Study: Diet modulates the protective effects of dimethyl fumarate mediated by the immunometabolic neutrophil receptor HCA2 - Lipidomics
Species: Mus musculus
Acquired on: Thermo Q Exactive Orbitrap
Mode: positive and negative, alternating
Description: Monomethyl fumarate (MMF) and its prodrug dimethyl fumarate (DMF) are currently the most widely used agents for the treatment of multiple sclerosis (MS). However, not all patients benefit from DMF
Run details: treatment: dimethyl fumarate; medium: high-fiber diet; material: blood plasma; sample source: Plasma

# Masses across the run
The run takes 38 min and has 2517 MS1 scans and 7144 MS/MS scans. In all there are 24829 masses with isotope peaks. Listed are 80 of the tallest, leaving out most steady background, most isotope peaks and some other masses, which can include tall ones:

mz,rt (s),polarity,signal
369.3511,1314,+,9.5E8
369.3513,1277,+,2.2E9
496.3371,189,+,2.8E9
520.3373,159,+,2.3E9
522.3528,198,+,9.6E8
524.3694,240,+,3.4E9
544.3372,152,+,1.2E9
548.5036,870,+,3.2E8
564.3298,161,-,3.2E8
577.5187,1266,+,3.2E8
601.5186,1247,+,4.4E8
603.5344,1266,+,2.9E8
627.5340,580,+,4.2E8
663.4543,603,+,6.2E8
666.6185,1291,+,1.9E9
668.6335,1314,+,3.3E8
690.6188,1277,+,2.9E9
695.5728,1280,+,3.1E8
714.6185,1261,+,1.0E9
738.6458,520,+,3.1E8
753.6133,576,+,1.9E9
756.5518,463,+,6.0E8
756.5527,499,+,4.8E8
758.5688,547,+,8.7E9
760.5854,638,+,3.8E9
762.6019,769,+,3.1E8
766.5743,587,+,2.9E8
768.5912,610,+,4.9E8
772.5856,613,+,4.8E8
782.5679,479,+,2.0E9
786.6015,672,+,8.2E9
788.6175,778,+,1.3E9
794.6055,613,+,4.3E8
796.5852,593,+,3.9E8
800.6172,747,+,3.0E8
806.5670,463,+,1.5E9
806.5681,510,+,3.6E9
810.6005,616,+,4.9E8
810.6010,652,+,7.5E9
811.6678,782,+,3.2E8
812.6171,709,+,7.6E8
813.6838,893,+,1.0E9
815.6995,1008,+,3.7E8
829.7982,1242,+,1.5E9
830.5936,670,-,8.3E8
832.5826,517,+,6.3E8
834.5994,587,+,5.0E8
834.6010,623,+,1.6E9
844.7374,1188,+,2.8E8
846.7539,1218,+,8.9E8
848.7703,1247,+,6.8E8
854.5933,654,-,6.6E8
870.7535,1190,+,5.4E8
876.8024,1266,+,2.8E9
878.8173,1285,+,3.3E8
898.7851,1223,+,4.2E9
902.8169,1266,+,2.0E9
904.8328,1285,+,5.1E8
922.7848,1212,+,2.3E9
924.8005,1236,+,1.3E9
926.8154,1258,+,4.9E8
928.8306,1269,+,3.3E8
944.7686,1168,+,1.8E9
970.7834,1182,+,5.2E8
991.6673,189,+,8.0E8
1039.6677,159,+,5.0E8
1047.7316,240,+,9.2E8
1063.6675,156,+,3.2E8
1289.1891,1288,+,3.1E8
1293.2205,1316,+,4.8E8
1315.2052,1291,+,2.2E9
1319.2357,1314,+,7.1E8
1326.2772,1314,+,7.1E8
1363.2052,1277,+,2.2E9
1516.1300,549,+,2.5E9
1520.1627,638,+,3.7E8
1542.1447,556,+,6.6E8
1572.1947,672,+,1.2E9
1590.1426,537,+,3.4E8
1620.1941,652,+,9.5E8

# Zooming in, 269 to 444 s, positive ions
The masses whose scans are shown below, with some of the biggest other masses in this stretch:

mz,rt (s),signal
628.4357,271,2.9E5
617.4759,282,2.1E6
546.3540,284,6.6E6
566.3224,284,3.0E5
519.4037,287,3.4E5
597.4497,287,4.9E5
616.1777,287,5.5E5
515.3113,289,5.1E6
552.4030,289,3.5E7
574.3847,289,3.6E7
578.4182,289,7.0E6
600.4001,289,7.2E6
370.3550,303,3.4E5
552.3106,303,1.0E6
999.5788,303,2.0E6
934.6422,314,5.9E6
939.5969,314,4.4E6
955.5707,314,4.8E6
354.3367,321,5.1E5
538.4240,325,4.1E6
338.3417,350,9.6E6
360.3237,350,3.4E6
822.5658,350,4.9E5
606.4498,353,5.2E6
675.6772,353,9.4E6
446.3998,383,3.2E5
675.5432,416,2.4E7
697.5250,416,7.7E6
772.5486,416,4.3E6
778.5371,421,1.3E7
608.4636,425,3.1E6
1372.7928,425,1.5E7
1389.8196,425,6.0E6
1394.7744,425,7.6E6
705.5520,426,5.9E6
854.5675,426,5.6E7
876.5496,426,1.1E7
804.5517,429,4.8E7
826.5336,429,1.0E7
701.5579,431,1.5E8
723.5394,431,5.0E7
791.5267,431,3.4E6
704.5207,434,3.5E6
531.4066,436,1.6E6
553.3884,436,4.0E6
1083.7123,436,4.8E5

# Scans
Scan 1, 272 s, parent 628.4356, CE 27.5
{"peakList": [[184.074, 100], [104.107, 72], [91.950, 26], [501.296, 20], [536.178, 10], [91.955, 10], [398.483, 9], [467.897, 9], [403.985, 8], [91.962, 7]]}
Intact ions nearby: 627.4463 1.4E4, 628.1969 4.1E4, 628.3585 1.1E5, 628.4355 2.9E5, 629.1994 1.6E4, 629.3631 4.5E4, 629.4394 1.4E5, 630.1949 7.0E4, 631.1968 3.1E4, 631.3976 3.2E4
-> Likely the lipid LPC 26:4 (C34H62NO7P, [M+H]+).
Fragment ions:
- 104.107: C5H14NO+
- 184.074: C5H15NO4P+
- 501.296: C26H46O7P+

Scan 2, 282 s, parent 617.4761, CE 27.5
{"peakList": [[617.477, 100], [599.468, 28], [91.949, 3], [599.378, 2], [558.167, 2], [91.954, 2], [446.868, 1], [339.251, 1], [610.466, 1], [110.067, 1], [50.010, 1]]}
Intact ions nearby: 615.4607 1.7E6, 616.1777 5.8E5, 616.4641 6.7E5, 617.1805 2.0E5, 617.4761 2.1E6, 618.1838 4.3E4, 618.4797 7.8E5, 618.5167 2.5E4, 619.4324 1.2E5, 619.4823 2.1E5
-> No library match. Formula candidates: C33H65N2O8+, score 0.18. Precursor loses H2O to 599.468.

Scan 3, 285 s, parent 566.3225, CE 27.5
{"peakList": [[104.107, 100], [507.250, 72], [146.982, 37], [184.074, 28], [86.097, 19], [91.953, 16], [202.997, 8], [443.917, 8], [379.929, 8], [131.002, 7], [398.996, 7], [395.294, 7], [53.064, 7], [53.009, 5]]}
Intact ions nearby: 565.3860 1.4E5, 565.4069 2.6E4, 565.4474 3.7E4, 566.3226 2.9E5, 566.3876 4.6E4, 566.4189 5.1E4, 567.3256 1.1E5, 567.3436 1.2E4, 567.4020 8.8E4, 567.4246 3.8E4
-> Likely the lipid LPC 20:4 (C28H50NO7P, [M+Na]+).
Fragment ions:
- 86.097: C5H12N+
- 104.107: C5H14NO+
- 146.982: C2H5NaO4P+
- 507.250: C25H41NaO7P+ (loss of C3H9N)

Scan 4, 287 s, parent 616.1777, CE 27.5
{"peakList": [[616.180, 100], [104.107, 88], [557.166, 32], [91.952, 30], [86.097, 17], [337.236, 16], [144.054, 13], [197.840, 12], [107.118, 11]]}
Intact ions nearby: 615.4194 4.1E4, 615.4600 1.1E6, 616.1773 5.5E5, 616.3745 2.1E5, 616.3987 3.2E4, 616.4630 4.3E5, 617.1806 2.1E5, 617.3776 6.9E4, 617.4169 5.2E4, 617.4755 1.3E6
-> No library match. Formula: undetermined. Fragments with one fitting formula: 104.107 C5H14NO+, 86.097 C5H12N+. The spectrum may be mixed.

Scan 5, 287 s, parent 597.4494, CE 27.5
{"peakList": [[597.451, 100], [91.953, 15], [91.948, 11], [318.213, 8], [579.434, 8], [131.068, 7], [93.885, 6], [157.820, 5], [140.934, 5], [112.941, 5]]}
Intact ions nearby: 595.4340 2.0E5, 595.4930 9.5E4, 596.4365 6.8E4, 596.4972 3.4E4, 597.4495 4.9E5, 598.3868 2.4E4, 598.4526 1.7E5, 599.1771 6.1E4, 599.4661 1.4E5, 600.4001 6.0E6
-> Tentative composition C36H62NaO5+. Another ion of the same compound would help confirm this.

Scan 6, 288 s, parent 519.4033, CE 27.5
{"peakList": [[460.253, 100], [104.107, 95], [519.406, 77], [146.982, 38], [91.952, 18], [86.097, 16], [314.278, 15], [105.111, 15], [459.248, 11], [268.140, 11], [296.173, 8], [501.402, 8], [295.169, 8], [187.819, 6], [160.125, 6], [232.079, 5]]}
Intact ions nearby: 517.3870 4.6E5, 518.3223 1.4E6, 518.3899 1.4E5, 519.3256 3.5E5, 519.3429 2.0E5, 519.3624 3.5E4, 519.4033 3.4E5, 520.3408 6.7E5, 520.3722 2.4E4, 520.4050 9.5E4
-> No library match. Formula: undetermined. Fragments with one fitting formula: 104.107 C5H14NO+, 86.097 C5H12N+. The spectrum may be mixed.

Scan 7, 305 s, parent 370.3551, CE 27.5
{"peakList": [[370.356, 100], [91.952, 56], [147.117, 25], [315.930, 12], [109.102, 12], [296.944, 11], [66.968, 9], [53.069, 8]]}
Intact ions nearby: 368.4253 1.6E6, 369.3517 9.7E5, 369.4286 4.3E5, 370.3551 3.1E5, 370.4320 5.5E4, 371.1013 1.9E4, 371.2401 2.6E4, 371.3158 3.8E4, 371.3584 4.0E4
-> Tentative composition C27H45+. The selected precursor is its M+1 isotope peak.

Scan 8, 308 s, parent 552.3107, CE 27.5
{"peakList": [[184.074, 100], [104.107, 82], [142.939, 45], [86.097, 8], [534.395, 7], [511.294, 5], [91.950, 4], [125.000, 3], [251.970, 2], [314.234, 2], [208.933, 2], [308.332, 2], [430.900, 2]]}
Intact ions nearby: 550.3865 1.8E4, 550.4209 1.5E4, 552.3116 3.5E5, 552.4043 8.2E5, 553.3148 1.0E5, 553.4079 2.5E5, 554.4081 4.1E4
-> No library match. Formula: undetermined. Fragments with one fitting formula: 104.107 C5H14NO+, 86.097 C5H12N+. The spectrum may be mixed.

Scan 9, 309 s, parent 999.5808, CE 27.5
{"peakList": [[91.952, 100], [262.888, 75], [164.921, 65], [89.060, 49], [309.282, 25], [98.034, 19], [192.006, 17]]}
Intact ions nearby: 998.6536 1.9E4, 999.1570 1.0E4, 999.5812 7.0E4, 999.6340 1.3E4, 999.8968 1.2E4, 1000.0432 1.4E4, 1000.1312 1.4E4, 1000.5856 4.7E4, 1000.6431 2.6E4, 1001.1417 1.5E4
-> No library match. Formula: undetermined. Fragments with one fitting formula: 98.034 C3H4N3O+, 89.060 C4H9O2+.

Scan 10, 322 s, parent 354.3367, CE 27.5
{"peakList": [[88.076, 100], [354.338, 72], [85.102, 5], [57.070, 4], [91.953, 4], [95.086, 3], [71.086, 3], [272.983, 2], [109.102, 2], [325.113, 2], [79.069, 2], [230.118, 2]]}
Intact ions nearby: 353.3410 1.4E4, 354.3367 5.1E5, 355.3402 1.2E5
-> C22H44NO2+; most likely C22H43NO2 as [M+H]+. No structure assigned.
Fragment ions:
- 57.070: C4H9+
- 85.102: C6H13+
- 88.076: C4H10NO+
- 354.338: precursor
Structure candidates for C22H43NO2 [M+H]+, most likely first:
- 1-morpholin-4-yloctadecan-1-one, CCCCCCCCCCCCCCCCCC(=O)N1CCOCC1 (0.27)
- other (0.73)

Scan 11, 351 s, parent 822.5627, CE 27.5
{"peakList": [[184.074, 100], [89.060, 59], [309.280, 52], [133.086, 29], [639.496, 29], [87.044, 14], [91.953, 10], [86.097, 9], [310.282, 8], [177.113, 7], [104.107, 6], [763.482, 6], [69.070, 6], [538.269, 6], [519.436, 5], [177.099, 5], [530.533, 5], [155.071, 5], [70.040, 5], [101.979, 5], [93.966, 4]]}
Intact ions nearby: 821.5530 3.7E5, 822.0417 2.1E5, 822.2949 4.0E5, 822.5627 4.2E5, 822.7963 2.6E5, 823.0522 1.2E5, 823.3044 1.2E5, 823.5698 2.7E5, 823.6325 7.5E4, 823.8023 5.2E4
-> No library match. Formula: undetermined. Fragments with one fitting formula: 104.107 C5H14NO+, 89.060 C4H9O2+, 87.044 C4H7O2+, 86.097 C5H12N+, 69.070 C5H9+. The spectrum may be mixed.

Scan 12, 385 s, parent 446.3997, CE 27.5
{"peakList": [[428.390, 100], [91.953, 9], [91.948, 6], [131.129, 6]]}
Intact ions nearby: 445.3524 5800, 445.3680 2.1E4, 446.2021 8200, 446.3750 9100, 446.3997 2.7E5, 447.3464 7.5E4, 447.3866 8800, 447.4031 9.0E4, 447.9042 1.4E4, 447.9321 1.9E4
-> Tentative composition C29H52NO2+.
Fragment ions:
- 428.390: C29H50NO+ (loss of H2O)

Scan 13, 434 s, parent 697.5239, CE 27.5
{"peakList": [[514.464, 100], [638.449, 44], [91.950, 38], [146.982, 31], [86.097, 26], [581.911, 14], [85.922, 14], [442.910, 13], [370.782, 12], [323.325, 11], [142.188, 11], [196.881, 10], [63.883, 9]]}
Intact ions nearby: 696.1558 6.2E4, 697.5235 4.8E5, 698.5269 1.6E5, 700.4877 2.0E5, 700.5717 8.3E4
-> Lipid SM 32:1;O2 (C37H75N2O6P, [M+Na]+); chains and positions are not fixed. A better scan would help confirm this.
Fragment ions:
- 86.097: C5H12N+
- 146.982: C2H5NaO4P+
- 638.449: C34H66NNaO6P+ (loss of C3H9N)

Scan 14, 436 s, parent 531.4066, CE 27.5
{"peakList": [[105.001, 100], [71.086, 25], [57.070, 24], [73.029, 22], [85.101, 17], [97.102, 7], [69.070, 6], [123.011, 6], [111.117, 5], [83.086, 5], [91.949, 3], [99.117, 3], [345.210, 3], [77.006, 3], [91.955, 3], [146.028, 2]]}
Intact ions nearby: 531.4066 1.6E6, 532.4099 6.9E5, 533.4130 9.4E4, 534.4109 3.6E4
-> Likely CCCCCCCCCCCCOC(=O)CCSCCC(=O)OCCCCCCC(O)CCCCC or a close isomer (C30H58O5S, [M+H]+). Class: Carboxylic acids and derivatives.
Fragment ions:
- 57.070: C4H9+
- 69.070: C5H9+
- 71.086: C5H11+
- 73.029: C3H5O2+
- 83.086: C6H11+
- 85.101: C6H13+
- 97.102: C7H13+
- 105.001: C3H5O2S+
- 111.117: C8H15+
- 123.011: C3H7O3S+

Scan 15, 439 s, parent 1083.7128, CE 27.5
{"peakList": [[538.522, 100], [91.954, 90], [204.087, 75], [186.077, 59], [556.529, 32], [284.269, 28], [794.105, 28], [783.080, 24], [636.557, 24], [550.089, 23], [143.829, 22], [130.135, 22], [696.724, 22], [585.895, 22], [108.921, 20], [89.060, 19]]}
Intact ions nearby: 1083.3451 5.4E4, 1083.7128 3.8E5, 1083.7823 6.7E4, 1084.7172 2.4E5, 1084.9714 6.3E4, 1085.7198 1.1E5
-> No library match. Formula: undetermined. Fragments with one fitting formula: 130.135 C6H16N3+, 89.060 C4H9O2+.

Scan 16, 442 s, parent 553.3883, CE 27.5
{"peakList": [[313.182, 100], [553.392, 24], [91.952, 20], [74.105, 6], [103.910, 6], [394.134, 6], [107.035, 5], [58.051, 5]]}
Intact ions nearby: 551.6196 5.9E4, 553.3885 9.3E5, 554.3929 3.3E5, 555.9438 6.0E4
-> Comes out with scan 14, and together they fit one molecule, C30H58O5S, as [M+H]+ there and [M+Na]+ here. Going by this scan only: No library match. Formula: undetermined.

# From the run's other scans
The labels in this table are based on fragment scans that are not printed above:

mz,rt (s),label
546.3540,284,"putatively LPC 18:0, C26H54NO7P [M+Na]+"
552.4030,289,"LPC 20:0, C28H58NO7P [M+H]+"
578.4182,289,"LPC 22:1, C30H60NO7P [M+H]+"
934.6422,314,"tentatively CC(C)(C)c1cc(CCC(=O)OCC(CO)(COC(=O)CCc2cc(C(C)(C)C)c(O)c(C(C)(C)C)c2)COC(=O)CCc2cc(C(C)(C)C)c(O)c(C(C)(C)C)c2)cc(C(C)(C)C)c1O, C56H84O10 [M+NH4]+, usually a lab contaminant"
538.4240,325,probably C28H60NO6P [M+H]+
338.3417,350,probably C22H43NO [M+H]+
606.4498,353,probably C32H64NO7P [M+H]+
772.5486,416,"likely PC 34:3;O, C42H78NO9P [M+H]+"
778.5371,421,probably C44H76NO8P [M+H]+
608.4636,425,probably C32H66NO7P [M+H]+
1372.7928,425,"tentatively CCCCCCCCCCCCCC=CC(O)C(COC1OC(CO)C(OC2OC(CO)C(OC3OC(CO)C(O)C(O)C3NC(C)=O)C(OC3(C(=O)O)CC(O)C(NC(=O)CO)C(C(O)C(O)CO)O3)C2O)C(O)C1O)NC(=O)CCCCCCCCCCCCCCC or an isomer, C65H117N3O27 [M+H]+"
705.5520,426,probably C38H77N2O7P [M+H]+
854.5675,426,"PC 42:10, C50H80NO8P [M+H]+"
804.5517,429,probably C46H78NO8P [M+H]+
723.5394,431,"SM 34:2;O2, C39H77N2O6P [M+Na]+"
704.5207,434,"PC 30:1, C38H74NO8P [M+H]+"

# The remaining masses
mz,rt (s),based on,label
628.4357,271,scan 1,"likely LPC 26:4, C34H62NO7P [M+H]+"
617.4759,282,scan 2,unassigned
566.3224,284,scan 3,"likely LPC 20:4, C28H50NO7P [M+Na]+"
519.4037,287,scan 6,unassigned
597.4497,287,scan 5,tentatively C36H62NaO5+
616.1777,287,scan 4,unassigned
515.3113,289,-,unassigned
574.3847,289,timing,probably [M+Na]+ of the molecule that gives 552.4030 (LPC 20:0)
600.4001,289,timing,probably [M+Na]+ of the molecule that gives 578.4182 (LPC 22:1)
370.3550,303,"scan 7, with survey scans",probably an isotope peak of 369.3516
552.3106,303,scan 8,unassigned
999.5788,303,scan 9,unassigned
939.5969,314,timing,"probably [M+Na]+ of the molecule that gives 934.6422 (C56H84O10), usually a lab contaminant"
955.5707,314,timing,"probably [M+K]+ of the molecule that gives 934.6422 (C56H84O10), usually a lab contaminant"
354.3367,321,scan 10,probably C22H43NO2 [M+H]+
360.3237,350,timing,probably [M+Na]+ of the molecule that gives 338.3417 (C22H43NO)
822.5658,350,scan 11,unassigned
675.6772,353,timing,probably [2M+H]+ of the molecule that gives 338.3417 (C22H43NO)
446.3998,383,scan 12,tentatively C29H52NO2+
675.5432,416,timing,probably [M+H]+ of the molecule that gives 697.5250 (likely SM 32:1;O2)
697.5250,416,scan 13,"likely SM 32:1;O2, C37H75N2O6P [M+Na]+"
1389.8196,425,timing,probably [M+NH4]+ of the molecule that gives 1372.7928 (C65H117N3O27)
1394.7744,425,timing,probably [M+Na]+ of the molecule that gives 1372.7928 (C65H117N3O27)
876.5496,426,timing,probably [M+Na]+ of the molecule that gives 854.5675 (PC 42:10)
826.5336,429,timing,probably [M+Na]+ of the molecule that gives 804.5517 (C46H78NO8P)
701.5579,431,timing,probably [M+H]+ of the molecule that gives 723.5394 (SM 34:2;O2)
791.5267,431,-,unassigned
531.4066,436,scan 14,"likely CCCCCCCCCCCCOC(=O)CCSCCC(=O)OCCCCCCC(O)CCCCC or an isomer, C30H58O5S [M+H]+, usually a lab contaminant"
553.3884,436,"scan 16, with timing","probably [M+Na]+ of the molecule that gives 531.4066 (likely CCCCCCCCCCCCOC(=O)CCSCCC(=O)OCCCCCCC(O)CCCCC or an isomer), usually a lab contaminant"
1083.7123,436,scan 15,unassigned

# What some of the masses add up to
- At 289 s, 2 masses probably come from one molecule, LPC 20:0 (C28H58NO7P): 552.4030 [M+H]+ and 574.3847 [M+Na]+.
- At 289 s, 2 masses probably come from one molecule, LPC 22:1 (C30H60NO7P): 578.4182 [M+H]+ and 600.4001 [M+Na]+.
- At 314 s, 3 masses probably come from one molecule, tentatively CC(C)(C)c1cc(CCC(=O)OCC(CO)(COC(=O)CCc2cc(C(C)(C)C)c(O)c(C(C)(C)C)c2)COC(=O)CCc2cc(C(C)(C)C)c(O)c(C(C)(C)C)c2)cc(C(C)(C)C)c1O (C56H84O10), usually a lab contaminant: 934.6422 [M+NH4]+, 939.5969 [M+Na]+ and 955.5707 [M+K]+.
- At 350 s, 3 masses probably come from one molecule, C22H43NO: 338.3417 [M+H]+, 360.3237 [M+Na]+ and 675.6772 [2M+H]+.
- At 416 s, 2 masses probably come from one molecule, likely SM 32:1;O2 (C37H75N2O6P): 697.5250 [M+Na]+ and 675.5432 [M+H]+.
- At 425 s, 3 masses probably come from one molecule, tentatively CCCCCCCCCCCCCC=CC(O)C(COC1OC(CO)C(OC2OC(CO)C(OC3OC(CO)C(O)C(O)C3NC(C)=O)C(OC3(C(=O)O)CC(O)C(NC(=O)CO)C(C(O)C(O)CO)O3)C2O)C(O)C1O)NC(=O)CCCCCCCCCCCCCCC or an isomer (C65H117N3O27): 1372.7928 [M+H]+, 1394.7744 [M+Na]+ and 1389.8196 [M+NH4]+.
- At 426 s, 2 masses probably come from one molecule, PC 42:10 (C50H80NO8P): 854.5675 [M+H]+ and 876.5496 [M+Na]+.
- At 429 s, 2 masses probably come from one molecule, C46H78NO8P: 804.5517 [M+H]+ and 826.5336 [M+Na]+.
- At 431 s, 2 masses probably come from one molecule, SM 34:2;O2 (C39H77N2O6P): 723.5394 [M+Na]+ and 701.5579 [M+H]+.
- At 436 s, 2 masses probably come from one molecule, likely CCCCCCCCCCCCOC(=O)CCSCCC(=O)OCCCCCCC(O)CCCCC or an isomer (C30H58O5S), usually a lab contaminant: 531.4066 [M+H]+ and 553.3884 [M+Na]+.